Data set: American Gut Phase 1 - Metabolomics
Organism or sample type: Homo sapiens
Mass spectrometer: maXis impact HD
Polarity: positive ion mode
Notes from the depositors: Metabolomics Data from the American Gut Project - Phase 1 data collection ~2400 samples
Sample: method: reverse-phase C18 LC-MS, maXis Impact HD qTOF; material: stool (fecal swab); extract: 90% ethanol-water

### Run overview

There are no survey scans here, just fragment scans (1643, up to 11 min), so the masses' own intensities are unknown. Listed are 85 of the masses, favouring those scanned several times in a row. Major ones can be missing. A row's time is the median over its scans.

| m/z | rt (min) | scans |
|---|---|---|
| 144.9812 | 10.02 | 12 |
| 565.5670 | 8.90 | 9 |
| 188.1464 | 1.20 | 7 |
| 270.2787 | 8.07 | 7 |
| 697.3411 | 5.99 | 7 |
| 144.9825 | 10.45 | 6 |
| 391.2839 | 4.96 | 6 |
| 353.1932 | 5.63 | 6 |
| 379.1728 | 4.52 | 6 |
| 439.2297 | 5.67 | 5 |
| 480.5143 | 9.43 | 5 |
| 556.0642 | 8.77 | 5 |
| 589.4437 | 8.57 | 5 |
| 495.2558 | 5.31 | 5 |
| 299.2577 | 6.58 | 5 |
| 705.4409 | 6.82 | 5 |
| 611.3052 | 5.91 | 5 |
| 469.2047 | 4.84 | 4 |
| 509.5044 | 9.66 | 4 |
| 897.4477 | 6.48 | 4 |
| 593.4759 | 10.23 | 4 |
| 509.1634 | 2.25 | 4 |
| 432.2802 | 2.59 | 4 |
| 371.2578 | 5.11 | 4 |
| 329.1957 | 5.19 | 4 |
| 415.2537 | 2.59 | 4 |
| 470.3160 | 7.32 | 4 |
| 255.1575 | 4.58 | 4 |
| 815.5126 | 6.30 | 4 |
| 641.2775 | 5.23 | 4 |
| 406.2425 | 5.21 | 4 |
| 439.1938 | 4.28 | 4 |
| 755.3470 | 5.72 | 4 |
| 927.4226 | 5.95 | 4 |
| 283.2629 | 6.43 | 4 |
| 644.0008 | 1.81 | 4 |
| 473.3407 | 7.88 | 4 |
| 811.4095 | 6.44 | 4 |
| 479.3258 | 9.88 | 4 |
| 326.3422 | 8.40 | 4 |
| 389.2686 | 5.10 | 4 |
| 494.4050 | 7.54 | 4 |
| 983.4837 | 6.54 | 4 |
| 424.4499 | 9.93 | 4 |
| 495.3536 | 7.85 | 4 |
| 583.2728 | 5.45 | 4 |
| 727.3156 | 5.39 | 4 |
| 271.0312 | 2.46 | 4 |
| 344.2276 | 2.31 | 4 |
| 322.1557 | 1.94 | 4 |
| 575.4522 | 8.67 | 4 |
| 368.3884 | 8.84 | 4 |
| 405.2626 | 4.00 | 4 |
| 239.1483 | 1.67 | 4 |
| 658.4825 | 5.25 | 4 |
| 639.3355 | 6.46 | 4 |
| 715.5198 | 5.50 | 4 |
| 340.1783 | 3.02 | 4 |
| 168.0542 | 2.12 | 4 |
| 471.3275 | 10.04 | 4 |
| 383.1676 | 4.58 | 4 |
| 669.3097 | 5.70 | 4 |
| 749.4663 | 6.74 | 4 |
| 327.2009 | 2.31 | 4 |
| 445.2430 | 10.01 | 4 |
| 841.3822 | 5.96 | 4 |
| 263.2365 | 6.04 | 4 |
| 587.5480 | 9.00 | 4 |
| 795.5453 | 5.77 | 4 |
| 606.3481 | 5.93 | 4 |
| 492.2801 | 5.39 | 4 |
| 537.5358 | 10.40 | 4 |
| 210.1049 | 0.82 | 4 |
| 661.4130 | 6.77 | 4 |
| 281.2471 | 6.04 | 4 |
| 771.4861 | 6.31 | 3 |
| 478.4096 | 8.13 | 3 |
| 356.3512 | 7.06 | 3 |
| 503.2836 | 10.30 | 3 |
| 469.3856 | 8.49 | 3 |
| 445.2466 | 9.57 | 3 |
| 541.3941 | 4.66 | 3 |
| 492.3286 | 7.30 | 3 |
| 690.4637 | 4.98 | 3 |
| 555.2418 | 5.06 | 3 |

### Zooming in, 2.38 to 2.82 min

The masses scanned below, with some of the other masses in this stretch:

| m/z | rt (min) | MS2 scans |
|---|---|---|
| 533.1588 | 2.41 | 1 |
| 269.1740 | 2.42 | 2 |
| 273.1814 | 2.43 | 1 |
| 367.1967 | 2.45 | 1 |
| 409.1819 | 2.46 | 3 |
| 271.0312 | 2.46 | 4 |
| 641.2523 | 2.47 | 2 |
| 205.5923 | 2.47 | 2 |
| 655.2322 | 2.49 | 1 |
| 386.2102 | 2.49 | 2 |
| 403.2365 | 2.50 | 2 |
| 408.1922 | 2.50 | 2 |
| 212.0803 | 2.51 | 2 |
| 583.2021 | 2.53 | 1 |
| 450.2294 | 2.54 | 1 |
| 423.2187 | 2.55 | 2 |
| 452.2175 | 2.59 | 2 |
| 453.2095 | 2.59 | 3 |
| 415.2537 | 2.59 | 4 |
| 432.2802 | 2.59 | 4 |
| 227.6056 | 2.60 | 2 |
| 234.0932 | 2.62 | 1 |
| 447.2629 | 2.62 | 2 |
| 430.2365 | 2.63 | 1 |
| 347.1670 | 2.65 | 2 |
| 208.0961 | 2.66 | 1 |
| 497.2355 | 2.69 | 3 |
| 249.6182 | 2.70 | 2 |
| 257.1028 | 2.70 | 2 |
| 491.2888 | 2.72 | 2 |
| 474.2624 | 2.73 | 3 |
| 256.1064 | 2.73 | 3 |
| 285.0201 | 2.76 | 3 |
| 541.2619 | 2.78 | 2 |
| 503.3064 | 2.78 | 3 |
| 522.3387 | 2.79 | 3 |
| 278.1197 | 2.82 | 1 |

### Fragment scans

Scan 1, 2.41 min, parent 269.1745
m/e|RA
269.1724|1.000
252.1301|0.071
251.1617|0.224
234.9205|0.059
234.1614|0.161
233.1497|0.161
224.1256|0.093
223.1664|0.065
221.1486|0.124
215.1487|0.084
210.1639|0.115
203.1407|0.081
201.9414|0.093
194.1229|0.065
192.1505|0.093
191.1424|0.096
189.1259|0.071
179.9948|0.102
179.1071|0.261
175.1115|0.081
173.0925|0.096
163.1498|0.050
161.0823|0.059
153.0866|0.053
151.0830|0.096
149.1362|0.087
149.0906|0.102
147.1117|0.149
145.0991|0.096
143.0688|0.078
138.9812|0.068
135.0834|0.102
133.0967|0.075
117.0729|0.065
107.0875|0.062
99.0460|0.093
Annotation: Tentative composition C15H25O4+.

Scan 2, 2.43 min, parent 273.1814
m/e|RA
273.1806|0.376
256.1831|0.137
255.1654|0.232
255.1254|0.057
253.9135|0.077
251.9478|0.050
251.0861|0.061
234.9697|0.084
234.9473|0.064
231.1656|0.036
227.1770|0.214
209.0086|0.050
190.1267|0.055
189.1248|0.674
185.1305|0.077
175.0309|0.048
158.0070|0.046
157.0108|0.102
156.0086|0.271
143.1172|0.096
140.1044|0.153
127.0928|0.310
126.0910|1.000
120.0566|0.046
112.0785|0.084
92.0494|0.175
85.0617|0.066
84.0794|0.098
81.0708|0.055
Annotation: Tentative composition C13H25N2O4+.

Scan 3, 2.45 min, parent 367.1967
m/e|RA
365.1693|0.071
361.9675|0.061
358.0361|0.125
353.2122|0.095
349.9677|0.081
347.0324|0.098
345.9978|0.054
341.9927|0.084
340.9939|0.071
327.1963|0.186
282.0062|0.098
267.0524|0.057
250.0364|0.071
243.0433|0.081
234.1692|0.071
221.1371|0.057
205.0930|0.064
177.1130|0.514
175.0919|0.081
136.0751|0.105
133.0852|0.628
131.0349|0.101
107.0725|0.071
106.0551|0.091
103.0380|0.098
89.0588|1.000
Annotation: Likely formula C16H30O9 ([M+H]+, ion C16H31O9+). This scan alone may not settle the call.
Peaks:
- 89.0588: C4H9O2+
- 103.0380: C4H7O3+
- 133.0852: C6H13O3+
- 221.1371: C10H21O5+ (loss of C6H10O4)

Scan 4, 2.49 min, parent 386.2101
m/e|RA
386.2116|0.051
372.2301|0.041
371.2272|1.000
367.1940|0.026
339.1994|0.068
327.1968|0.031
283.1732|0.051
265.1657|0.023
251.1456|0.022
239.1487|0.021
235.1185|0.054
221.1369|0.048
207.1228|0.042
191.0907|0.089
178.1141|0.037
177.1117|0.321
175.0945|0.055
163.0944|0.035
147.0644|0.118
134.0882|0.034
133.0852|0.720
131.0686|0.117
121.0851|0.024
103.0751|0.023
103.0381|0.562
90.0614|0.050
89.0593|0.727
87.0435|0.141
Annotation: Reads as magnesium adduct ion (MgC13H34N2O9+).

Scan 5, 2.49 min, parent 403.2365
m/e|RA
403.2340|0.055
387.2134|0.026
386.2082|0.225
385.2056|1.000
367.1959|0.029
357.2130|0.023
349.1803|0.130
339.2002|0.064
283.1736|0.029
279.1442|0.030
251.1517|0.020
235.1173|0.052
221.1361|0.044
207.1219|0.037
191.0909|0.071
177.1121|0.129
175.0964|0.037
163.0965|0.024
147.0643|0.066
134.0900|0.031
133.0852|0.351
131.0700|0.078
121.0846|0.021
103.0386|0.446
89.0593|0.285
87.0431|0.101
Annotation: Reads as magnesium adduct ion (MgC14H36N4O6Na+).

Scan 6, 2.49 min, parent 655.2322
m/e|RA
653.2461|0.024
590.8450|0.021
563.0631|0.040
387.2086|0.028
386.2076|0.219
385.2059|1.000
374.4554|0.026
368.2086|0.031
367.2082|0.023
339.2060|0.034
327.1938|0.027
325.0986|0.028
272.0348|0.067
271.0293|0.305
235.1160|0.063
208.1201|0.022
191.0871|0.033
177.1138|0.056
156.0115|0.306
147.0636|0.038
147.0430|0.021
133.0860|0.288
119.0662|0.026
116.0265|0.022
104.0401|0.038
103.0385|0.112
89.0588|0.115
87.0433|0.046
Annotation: Fragments with one fitting formula: 133.0860 C6H13O3+, 103.0385 C4H7O3+, 89.0588 C4H9O2+. Possible markers: 133.0860 (polyethylene glycol unit). Formula: undetermined. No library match.

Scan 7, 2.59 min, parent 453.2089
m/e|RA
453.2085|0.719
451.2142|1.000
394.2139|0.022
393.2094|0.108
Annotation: The ion is C18H38KO10+. This ion alone may not settle the call.

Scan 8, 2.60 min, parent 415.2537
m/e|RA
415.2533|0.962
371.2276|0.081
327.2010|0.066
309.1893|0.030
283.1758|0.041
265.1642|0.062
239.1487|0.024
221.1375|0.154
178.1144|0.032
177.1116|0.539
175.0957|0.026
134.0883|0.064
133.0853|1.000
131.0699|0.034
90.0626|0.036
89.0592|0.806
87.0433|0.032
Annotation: Level 2: Nonaethylene glycol | C18H38O10 | [M+H]+ | OCCOCCOCCOCCOCCOCCOCCOCCOCCO. Class: Organic oxygen compounds / Organooxygen compounds.
Peaks:
- 87.0433: C4H7O2+
- 89.0592: C4H9O2+ (piece *CCOCCO)
- 131.0699: C6H11O3+
- 133.0853: C6H13O3+ (piece *CCOCCOCCO)
- 175.0957: C8H15O4+
- 221.1375: C10H21O5+ (piece *CCOCCOCCOCCOCCO)
- 239.1487: C10H23O6+ (piece *OCCOCCOCCOCCOCCO)
- 265.1642: C12H25O6+ (piece *CCOCCOCCOCCOCCOCCO)
- 283.1758: C12H27O7+ (piece *OCCOCCOCCOCCOCCOCCO)
- 309.1893: C14H29O7+ (piece *CCOCCOCCOCCOCCOCCOCCO)
- 327.2010: C14H31O8+ (piece *OCCOCCOCCOCCOCCOCCOCCO)
- 371.2276: C16H35O9+ (loss of C2H4O)
- 415.2533: precursor

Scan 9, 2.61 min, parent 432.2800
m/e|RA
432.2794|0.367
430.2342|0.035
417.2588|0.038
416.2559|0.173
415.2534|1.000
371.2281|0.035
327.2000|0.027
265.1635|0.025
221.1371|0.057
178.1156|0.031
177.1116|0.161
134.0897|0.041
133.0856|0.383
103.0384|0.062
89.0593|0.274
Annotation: Elutes with scan 8, and together they fit one molecule, C18H38O10, as [M+H]+ there and [M+NH4]+ here. [M+NH4]+ of C18H38O10, probably Nonaethylene glycol, OCCOCCOCCOCCOCCOCCOCCOCCOCCO. Class: Organooxygen compounds.
Structure candidates for C18H38O10 [M+NH4]+, most likely first:
- Nonaethylene glycol, OCCOCCOCCOCCOCCOCCOCCOCCOCCO 0.87
- something else 0.13
Peaks:
- 89.0593: C4H9O2+ (piece *CCOCCO)
- 103.0384: C4H7O3+
- 133.0856: C6H13O3+ (piece *CCOCCOCCO)
- 221.1371: C10H21O5+ (piece *CCOCCOCCOCCOCCO)
- 415.2534: C18H39O10+ (loss of NH3)
- 432.2794: precursor

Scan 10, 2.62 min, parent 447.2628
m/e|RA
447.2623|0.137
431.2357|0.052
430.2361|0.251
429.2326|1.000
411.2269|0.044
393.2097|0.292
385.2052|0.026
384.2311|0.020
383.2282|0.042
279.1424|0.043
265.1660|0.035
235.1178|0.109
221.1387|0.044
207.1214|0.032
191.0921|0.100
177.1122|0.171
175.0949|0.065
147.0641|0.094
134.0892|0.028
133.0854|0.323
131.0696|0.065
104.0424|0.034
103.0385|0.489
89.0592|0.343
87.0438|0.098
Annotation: Fragments with one fitting formula: 103.0385 C4H7O3+, 89.0592 C4H9O2+, 87.0438 C4H7O2+. Possible markers: 89.0592 (polyethylene glycol unit). Formula: undetermined. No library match.

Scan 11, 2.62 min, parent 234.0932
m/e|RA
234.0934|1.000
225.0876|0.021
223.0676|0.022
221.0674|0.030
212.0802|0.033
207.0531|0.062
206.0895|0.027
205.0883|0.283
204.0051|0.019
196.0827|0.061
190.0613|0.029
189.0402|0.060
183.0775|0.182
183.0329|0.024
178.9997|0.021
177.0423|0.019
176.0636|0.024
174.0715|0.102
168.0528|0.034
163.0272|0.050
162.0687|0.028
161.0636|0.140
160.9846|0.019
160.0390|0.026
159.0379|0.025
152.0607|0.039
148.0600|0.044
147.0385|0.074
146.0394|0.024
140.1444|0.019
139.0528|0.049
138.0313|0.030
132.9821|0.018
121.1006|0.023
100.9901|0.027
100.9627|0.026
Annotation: Mass differences fit C2H4O2 to 174.0715. Fragments with one fitting formula: 121.1006 C9H13+. Formula: undetermined. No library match.

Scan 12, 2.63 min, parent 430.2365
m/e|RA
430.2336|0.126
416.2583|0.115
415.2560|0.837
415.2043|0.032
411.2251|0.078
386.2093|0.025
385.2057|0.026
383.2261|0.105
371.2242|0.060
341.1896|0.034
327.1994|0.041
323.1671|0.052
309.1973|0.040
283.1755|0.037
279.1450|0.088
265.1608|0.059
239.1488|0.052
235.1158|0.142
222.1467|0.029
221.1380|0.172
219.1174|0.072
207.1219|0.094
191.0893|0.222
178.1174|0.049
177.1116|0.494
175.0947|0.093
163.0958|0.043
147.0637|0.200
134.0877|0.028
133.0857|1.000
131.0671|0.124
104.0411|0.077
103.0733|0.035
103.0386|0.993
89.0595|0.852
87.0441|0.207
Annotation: Fragments with one fitting formula: 133.0857 C6H13O3+, 103.0386 C4H7O3+, 89.0595 C4H9O2+, 87.0441 C4H7O2+. Possible markers: 133.0857 (polyethylene glycol unit), 89.0595 (polyethylene glycol unit). Formula: undetermined. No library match.

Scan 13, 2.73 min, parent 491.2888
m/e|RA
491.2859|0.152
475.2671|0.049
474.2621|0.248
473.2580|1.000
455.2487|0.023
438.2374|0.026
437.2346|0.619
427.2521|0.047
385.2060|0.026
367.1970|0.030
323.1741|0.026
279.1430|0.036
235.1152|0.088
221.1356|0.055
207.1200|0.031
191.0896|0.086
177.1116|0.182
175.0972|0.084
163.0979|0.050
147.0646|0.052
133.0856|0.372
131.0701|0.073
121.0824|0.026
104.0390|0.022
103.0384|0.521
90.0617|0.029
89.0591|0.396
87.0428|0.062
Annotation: Tentative composition C28H44O5P+. The call may need more than this one scan.

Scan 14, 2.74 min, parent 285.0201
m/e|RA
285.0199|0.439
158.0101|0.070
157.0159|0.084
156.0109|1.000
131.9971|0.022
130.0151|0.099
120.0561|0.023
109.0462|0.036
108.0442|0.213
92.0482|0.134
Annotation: [M+H]+ of C10H9ClN4O2S, probably Sulfachloropyridazine, Nc1ccc(S(=O)(=O)Nc2ccc(Cl)nn2)cc1. Class: Benzene and substituted derivatives.
Structure candidates for C10H9ClN4O2S [M+H]+, most likely first:
- Sulfachloropyridazine, Nc1ccc(S(=O)(=O)Nc2ccc(Cl)nn2)cc1 0.89
- Sulfaclozine, Nc1ccc(S(=O)(=O)Nc2cncc(Cl)n2)cc1 0.04
- something else 0.07
Peaks:
- 92.0482: C6H6N+ (piece *c1ccc(N)cc1)
- 108.0442: C6H6NO+ (loss of C4H4ClN3OS)
- 156.0109: C6H6NO2S+ (piece *S(=O)(=O)c1ccc(N)cc1)
- 158.0101: C5H5ClN3O+ (loss of C5H5NOS)
- 285.0199: precursor

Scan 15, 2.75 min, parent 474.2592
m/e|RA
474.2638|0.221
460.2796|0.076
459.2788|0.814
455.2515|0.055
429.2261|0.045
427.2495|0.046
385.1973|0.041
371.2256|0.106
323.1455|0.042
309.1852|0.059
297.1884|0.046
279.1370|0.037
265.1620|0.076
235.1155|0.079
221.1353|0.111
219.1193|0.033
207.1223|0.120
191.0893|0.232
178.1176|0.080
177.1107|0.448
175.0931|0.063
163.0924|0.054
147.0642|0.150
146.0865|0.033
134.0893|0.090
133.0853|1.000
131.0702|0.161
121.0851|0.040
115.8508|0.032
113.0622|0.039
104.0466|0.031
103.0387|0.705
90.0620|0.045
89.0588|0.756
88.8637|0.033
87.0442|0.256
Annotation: Fragments with one fitting formula: 131.0702 C6H11O3+, 103.0387 C4H7O3+, 89.0588 C4H9O2+, 87.0442 C4H7O2+. Possible markers: 89.0588 (polyethylene glycol unit). Formula: undetermined. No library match.

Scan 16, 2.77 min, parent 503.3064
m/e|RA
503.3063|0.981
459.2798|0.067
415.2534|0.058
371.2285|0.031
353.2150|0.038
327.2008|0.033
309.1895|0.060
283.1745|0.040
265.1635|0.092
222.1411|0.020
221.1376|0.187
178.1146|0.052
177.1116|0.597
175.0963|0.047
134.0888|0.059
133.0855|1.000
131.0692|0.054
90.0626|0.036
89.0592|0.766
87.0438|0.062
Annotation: [M+H]+ of undecaethylene glycol (C22H46O12); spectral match. O(CCOCCO)CCOCCOCCOCCOCCOCCOCCOCCOCCO. (Organooxygen compounds).
Peaks:
- 87.0438: C4H7O2+
- 89.0592: C4H9O2+ (piece *CCOCCO)
- 131.0692: C6H11O3+
- 133.0855: C6H13O3+ (piece *CCOCCOCCO)
- 175.0963: C8H15O4+
- 221.1376: C10H21O5+ (piece *CCOCCOCCOCCOCCO)
- 265.1635: C12H25O6+ (piece *CCOCCOCCOCCOCCOCCO)
- 283.1745: C12H27O7+ (piece *OCCOCCOCCOCCOCCOCCO)
- 327.2008: C14H31O8+ (piece *OCCOCCOCCOCCOCCOCCOCCO)
- 503.3063: precursor

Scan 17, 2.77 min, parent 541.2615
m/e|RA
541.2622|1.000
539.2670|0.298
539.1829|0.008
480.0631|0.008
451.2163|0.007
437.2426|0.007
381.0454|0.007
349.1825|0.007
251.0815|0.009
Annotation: Elutes with scan 16, and the two masses fit one molecule, C22H46O12, as [M+H]+ there and [M+K]+ here. The ion is then C22H46KO12+.

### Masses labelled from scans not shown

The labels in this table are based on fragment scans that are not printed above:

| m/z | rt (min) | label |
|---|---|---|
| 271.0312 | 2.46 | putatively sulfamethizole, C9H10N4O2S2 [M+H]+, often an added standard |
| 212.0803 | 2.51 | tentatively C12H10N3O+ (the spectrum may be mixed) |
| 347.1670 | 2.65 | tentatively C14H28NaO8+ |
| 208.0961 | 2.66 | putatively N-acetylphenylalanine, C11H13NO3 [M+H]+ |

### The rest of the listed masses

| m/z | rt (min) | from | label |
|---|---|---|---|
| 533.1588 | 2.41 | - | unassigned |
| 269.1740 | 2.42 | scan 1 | tentatively C15H25O4+ |
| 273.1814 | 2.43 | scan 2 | tentatively C13H25N2O4+ |
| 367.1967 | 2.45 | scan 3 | probably C16H30O9 [M+H]+ |
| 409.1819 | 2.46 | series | probably an ethoxylated polymer, one of a series with steps of C2H4O |
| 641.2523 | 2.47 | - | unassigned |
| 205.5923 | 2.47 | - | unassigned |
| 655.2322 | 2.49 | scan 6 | unassigned |
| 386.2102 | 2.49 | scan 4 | probably a magnesium adduct ion |
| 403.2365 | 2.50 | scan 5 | probably a magnesium adduct ion |
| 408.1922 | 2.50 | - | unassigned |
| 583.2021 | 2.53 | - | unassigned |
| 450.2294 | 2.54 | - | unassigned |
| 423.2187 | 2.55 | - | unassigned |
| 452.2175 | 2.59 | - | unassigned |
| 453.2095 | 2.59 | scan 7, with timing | probably [M+K]+ of the molecule that gives 415.2537 (putatively Nonaethylene glycol), usually a lab contaminant |
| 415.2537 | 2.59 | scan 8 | putatively Nonaethylene glycol, C18H38O10 [M+H]+, usually a lab contaminant |
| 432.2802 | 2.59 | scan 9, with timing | probably [M+NH4]+ of the molecule that gives 415.2537 (putatively Nonaethylene glycol), usually a lab contaminant |
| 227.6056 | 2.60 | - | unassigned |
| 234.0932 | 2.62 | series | probably an ethoxylated polymer, one of a series with steps of C2H4O |
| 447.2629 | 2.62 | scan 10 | unassigned |
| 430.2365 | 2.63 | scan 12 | unassigned |
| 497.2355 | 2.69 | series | probably an ethoxylated polymer, one of a series with steps of C2H4O |
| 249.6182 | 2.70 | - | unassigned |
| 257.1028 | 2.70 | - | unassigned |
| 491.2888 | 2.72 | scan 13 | tentatively C28H44O5P+ |
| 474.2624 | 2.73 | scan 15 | unassigned |
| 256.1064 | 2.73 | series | probably an ethoxylated polymer, one of a series with steps of C2H4O |
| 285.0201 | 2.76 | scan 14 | likely Sulfachloropyridazine, C10H9ClN4O2S [M+H]+, often an added standard |
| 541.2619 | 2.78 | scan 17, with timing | probably [M+K]+ of the molecule that gives 503.3064 (putatively undecaethylene glycol), usually a lab contaminant |
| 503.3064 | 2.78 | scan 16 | putatively undecaethylene glycol, C22H46O12 [M+H]+, usually a lab contaminant |
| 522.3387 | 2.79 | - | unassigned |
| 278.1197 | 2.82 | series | probably an ethoxylated polymer, one of a series with steps of C2H4O |

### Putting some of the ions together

- At 2.59 min, 3 masses probably come from one molecule, putatively Nonaethylene glycol (C18H38O10), usually a lab contaminant: 415.2537 [M+H]+, 432.2802 [M+NH4]+ and 453.2095 [M+K]+.
- At 2.78 min, 2 masses probably come from one molecule, putatively undecaethylene glycol (C22H46O12), usually a lab contaminant: 503.3064 [M+H]+ and 541.2619 [M+K]+.